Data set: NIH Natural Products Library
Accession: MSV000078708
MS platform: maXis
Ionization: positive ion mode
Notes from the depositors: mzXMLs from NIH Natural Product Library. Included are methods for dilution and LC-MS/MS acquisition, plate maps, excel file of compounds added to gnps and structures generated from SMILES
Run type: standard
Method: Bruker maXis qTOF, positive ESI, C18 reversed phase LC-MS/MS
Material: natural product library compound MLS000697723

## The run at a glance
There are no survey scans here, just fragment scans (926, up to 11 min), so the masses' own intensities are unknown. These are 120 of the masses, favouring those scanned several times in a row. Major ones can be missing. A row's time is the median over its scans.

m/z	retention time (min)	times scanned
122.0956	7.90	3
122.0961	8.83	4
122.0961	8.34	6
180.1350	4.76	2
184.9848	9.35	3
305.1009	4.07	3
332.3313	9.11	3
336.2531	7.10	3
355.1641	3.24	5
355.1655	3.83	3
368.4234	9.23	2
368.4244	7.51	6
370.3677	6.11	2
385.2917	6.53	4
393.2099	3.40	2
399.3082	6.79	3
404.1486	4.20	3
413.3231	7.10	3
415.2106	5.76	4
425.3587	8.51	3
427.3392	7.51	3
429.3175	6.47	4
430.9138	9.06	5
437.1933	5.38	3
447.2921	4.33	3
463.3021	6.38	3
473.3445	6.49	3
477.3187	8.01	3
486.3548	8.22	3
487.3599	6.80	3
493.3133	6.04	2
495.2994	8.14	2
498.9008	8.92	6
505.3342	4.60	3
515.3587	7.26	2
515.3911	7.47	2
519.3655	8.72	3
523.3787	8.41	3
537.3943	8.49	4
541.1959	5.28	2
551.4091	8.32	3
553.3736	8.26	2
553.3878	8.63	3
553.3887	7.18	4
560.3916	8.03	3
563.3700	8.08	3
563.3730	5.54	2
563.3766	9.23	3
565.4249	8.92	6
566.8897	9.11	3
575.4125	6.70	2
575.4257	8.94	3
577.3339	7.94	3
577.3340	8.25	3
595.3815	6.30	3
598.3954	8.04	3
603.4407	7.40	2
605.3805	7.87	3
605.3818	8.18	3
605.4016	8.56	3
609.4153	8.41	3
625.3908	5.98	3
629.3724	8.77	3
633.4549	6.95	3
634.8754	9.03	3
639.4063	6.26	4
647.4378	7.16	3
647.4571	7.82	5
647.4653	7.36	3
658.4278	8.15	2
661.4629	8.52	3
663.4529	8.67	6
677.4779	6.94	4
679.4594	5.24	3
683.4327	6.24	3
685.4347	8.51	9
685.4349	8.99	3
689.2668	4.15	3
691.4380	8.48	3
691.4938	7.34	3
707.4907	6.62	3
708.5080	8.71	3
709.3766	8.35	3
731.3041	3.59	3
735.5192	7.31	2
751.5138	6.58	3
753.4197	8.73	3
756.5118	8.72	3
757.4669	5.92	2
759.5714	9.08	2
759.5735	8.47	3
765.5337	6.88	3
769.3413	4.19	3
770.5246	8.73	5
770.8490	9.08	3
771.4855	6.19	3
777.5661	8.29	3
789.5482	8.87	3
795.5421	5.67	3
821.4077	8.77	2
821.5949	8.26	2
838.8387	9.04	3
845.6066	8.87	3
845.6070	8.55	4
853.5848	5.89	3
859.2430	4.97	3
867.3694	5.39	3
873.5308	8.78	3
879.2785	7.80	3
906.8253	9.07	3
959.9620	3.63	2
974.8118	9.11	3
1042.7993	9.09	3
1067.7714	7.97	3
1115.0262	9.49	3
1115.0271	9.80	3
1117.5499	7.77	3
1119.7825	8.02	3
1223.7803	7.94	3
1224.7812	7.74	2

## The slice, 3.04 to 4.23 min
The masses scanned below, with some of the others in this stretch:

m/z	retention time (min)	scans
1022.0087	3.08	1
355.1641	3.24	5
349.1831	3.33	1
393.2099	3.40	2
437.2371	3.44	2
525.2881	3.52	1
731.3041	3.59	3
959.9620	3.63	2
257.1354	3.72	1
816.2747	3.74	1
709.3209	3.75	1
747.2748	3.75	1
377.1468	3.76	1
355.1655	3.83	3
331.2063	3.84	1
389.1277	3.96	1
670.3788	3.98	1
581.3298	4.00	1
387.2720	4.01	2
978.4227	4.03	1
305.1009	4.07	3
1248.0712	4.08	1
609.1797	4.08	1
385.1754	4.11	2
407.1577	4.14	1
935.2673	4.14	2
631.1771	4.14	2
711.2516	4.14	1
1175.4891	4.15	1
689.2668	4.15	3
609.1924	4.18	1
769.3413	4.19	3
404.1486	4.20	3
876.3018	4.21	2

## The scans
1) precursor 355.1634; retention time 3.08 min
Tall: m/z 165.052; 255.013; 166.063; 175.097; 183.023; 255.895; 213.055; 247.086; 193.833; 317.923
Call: [M+Na]+ of C18H24N2O4; best candidate, uncertain: Isoxaben, CCC(C)(CC)c1cc(NC(=O)c2c(OC)cccc2OC)on1. Estimated probability 0.68. Class: Benzene and substituted derivatives.
Structure candidates for C18H24N2O4 [M+Na]+, most likely first: Isoxaben, CCC(C)(CC)c1cc(NC(=O)c2c(OC)cccc2OC)on1: 0.68; something else: 0.32
Peak assignments: 175.097 C8H15O4+; 166.063 C10H9NNa+; 165.052 C7H10NaO3+

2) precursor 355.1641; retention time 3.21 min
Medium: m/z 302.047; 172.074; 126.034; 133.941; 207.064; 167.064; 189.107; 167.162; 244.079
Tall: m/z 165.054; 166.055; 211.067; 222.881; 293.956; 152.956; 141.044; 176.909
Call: Likely formula C20H22N2O4 ([M+H]+, ion C20H23N2O4+). Much of the strong signal is not assigned to this ion.

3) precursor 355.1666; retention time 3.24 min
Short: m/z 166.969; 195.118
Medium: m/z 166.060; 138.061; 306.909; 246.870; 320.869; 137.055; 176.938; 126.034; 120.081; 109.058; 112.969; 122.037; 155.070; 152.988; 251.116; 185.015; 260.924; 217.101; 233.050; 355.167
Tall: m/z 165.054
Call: Likely formula C20H22N2O4 ([M+H]+, ion C20H23N2O4+). Estimated probability 0.87.
Peak assignments: 355.167 C20H23N2O4+ (precursor); 217.101 C17H13+; 165.054 C9H9O3+; 155.070 C8H11O3+; 137.055 C3H9N2O4+; 120.081 C8H10N+

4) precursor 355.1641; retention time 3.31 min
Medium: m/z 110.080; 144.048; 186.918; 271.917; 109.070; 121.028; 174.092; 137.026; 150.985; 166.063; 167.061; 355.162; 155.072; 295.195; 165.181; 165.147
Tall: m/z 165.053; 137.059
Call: Likely formula C20H22N2O4 ([M+H]+, ion C20H23N2O4+). Estimated probability 0.91.
Structure candidates for C20H22N2O4 [M+H]+, most likely first: COc1ccc(C(=O)N2CC3CC(C2)c2cccc(=O)n2C3)cc1OC: 0.38; something else: 0.62
Peak assignments: 355.162 C20H23N2O4+ (precursor); 174.092 C11H12NO+; 167.061 C11H7N2+; 165.053 C9H9O3+; 155.072 C8H11O3+; 137.059 C8H9O2+; 121.028 C7H5O2+

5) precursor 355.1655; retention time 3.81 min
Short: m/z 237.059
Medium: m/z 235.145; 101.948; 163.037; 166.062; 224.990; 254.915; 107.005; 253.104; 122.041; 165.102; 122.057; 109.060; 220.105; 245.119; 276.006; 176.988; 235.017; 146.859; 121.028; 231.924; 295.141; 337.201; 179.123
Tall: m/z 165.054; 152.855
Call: Ion formula probably C20H23N2O4+. Much of the strong signal is not assigned to this ion.

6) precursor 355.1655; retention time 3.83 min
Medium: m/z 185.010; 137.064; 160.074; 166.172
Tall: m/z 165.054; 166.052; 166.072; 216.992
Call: Tentatively COc1ccc(C(=O)N2CC3CC(C2)c2cccc(=O)n2C3)cc1OC or a related isomer (C20H22N2O4, [M+H]+). Estimated probability 0.63.
Structure candidates for C20H22N2O4 [M+H]+, most likely first: COc1ccc(C(=O)N2CC3CC(C2)c2cccc(=O)n2C3)cc1OC: 0.30; COc1cc(OC)cc(C(=O)N2CC3CC(C2)c2cccc(=O)n2C3)c1: 0.04; something else: 0.66
Peak assignments: 166.052 C8H8NO3+; 165.054 C9H9O3+

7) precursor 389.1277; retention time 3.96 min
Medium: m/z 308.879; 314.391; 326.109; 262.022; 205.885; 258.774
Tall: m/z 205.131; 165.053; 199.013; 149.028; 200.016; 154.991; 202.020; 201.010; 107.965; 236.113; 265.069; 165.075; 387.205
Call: Formula candidates: C18H21N4O4S+ 0.17.

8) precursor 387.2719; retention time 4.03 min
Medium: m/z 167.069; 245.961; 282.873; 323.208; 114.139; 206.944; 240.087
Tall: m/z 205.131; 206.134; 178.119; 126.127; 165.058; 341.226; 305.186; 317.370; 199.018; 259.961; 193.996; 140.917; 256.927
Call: Ion formula probably C20H36N4NaO2+. A better scan would help confirm this.

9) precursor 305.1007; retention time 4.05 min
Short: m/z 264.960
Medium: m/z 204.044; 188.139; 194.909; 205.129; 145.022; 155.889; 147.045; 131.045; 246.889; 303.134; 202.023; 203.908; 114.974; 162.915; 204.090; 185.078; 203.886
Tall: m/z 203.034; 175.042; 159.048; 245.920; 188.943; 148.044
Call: Likely formula C16H16O6 ([M+H]+, ion C16H17O6+). Much of the strong signal is not assigned to this ion.

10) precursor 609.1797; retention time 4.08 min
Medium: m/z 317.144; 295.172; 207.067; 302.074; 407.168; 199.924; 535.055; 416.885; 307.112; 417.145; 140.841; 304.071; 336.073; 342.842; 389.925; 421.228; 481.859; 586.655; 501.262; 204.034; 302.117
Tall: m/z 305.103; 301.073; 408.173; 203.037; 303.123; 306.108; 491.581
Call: Ion formula probably C28H33O15+. Estimated probability 0.81. Class: Flavonoids.
Peak assignments: 417.145 C18H25O11+; 407.168 C21H27O8+; 307.112 C23H15O+; 305.103 C16H17O6+; 303.123 C17H19O5+; 301.073 C16H13O6+; 295.172 C20H23O2+; 207.067 C11H11O4+

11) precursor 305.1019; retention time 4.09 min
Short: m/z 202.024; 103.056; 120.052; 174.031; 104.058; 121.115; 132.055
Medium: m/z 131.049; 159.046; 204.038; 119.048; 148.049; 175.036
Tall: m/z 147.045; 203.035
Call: Putatively Oxypeucedanin (C16H16O6, [M+H]+): CC(C)(O)C(O)COc1c2ccoc2cc2oc(=O)ccc12. (Coumarins and derivatives).
Peak assignments: 203.035 C11H7O4+; 159.046 C10H7O2+; 147.045 C9H7O2+; 131.049 C9H7O+; 119.048 C8H7O+; 103.056 C8H7+

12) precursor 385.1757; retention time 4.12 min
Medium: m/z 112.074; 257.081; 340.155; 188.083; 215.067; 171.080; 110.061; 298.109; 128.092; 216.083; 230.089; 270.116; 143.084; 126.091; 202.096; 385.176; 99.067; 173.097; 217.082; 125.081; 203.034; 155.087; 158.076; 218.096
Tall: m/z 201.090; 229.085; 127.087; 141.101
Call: C21H24N2O5, [M+H]+: Cc1c(OCC(=O)N2CCC(C(N)=O)CC2)ccc2c3c(c(=O)oc12)CCC3 or an isomer (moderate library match). Belongs to Phenylpropanoids and polyketides / Coumarins and derivatives.
Peak assignments: 385.176 C21H25N2O5+ (precursor); 340.155 C20H22NO4+ (CH3NO lost); 298.109 C17H16NO4+ (C4H9NO lost); 257.081 C15H13O4+; 229.085 C14H13O3+; 217.082 C8H13N2O5+; 215.067 C8H11N2O5+; 201.090 C13H13O2+; 173.097 C12H13O+; 171.080 C12H11O+; 155.087 C12H11+; 143.084 C11H11+; 141.101 C7H13N2O+; 127.087 C6H11N2O+; 126.091 C7H12NO+; 112.074 C6H10NO+; 110.061 C6H8NO+

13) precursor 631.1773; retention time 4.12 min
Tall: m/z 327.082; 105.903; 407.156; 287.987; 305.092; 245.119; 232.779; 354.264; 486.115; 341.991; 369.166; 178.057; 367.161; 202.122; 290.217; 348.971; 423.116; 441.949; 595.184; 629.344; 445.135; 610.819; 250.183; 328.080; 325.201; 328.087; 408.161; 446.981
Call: Elutes with scan 11, and the two masses fit one molecule, C16H16O6, as [M+H]+ there and [2M+Na]+ here. So this ion is probably C32H32NaO12+.

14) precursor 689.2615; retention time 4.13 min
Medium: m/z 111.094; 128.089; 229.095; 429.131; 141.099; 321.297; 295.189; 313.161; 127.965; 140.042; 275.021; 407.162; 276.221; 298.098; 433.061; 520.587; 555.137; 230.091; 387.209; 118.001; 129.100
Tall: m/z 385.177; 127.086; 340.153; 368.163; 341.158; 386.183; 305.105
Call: Small ions: 111.094 C6H11N2+.

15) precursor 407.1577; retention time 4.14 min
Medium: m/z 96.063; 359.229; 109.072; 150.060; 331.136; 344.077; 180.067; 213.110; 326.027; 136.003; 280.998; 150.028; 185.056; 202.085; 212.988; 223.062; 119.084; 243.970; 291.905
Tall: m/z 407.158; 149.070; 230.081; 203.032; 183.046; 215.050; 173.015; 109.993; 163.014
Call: Appears at about the same time as scan 12, and together they fit one molecule, C21H24N2O5, as [M+H]+ there and [M+Na]+ here. [M+Na]+ of C21H24N2O5; best candidate, uncertain: Cc1c(OCC(=O)N2CCC(C(N)=O)CC2)ccc2c3c(c(=O)oc12)CCC3. Estimated probability 0.51. Class: Coumarins and derivatives. This ion alone may not settle the call.
Peak assignments: 407.158 C21H24N2NaO5+ (precursor); 223.062 C11H11O5+; 183.046 C12H7O2+; 180.067 C9H10NO3+

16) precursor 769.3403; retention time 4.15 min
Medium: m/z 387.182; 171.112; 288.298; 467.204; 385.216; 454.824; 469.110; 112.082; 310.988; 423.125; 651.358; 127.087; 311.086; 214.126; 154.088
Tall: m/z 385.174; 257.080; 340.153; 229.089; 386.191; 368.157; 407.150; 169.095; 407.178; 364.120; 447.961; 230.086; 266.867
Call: Tentatively Cc1c(OCC(=O)N2CCC(C(N)=O)CC2)ccc2c3c(c(=O)oc12)CCC3 or a related isomer (C21H24N2O5, [2M+H]+). This ion alone may not settle the call. Estimated probability 0.53.
Peak assignments: 651.358 C39H47N4O5+; 364.120 C21H18NO5+; 230.086 C6H16NO8+; 214.126 C14H16NO+; 171.112 C8H15N2O2+; 154.088 C8H12NO2+; 127.087 C6H11N2O+

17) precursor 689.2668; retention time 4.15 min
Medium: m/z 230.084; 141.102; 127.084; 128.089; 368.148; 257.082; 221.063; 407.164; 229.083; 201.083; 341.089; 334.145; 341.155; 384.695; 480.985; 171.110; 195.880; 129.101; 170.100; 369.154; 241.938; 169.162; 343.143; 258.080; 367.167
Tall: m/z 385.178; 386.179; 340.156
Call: Unknown.

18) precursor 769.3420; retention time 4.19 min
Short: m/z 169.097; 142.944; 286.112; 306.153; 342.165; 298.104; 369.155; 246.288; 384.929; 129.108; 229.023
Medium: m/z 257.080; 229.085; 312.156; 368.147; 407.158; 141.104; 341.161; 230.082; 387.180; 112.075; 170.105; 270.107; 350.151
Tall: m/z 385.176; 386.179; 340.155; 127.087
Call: Tentatively Cc1c(OCC(=O)N2CCC(C(N)=O)CC2)ccc2c3c(c(=O)oc12)CCC3 or a related isomer (C21H24N2O5, [2M+H]+). This ion alone may not settle the call. Estimated probability 0.58.
Peak assignments: 342.165 C15H24N3O6+; 312.156 C14H22N3O5+; 298.104 C12H16N3O6+; 286.112 C9H20NO9+; 230.082 C13H12NO3+; 169.097 C8H13N2O2+; 141.104 C7H13N2O+; 127.087 C6H11N2O+; 112.075 C6H10NO+

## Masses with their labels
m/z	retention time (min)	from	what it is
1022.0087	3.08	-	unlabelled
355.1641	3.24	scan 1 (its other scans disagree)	tentatively Isoxaben, C18H24N2O4 [M+Na]+
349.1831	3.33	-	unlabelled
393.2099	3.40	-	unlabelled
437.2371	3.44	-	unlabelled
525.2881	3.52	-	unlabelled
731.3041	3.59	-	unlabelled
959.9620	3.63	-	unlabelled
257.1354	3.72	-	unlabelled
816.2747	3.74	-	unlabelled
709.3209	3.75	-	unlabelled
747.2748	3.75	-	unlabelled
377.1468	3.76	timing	probably [M+Na]+ of the molecule that gives 355.1655 (tentatively COc1ccc(C(=O)N2CC3CC(C2)c2cccc(=O)n2C3)cc1OC or an isomer)
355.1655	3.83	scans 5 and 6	tentatively COc1ccc(C(=O)N2CC3CC(C2)c2cccc(=O)n2C3)cc1OC or an isomer, C20H22N2O4 [M+H]+
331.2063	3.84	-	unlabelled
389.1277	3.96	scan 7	unlabelled
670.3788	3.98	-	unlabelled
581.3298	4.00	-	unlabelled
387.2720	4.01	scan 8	tentatively C20H36N4NaO2+
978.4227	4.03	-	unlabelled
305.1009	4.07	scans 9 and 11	putatively Oxypeucedanin, C16H16O6 [M+H]+
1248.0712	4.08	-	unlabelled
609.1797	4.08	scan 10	tentatively C28H33O15+
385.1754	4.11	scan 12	tentatively Cc1c(OCC(=O)N2CCC(C(N)=O)CC2)ccc2c3c(c(=O)oc12)CCC3 or an isomer, C21H24N2O5 [M+H]+
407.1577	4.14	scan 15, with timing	probably [M+Na]+ of the molecule that gives 385.1754 (C21H24N2O5)
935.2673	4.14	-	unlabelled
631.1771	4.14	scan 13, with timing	probably [2M+Na]+ of the molecule that gives 305.1009 (putatively Oxypeucedanin)
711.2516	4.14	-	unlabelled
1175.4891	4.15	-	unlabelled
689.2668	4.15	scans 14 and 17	unlabelled
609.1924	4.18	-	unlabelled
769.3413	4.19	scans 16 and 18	tentatively Cc1c(OCC(=O)N2CCC(C(N)=O)CC2)ccc2c3c(c(=O)oc12)CCC3 or an isomer, C21H24N2O5 [2M+H]+
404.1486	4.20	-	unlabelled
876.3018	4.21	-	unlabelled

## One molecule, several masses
- At 3.83 min, 2 masses probably come from one molecule, tentatively COc1ccc(C(=O)N2CC3CC(C2)c2cccc(=O)n2C3)cc1OC or an isomer (C20H22N2O4): 355.1655 [M+H]+ and 377.1468 [M+Na]+.
- At 4.07 min, 2 masses probably come from one molecule, putatively Oxypeucedanin (C16H16O6): 305.1009 [M+H]+ and 631.1771 [2M+Na]+.
- At 4.11 min, 2 masses probably come from one molecule, tentatively Cc1c(OCC(=O)N2CCC(C(N)=O)CC2)ccc2c3c(c(=O)oc12)CCC3 or an isomer (C21H24N2O5): 385.1754 [M+H]+ and 407.1577 [M+Na]+.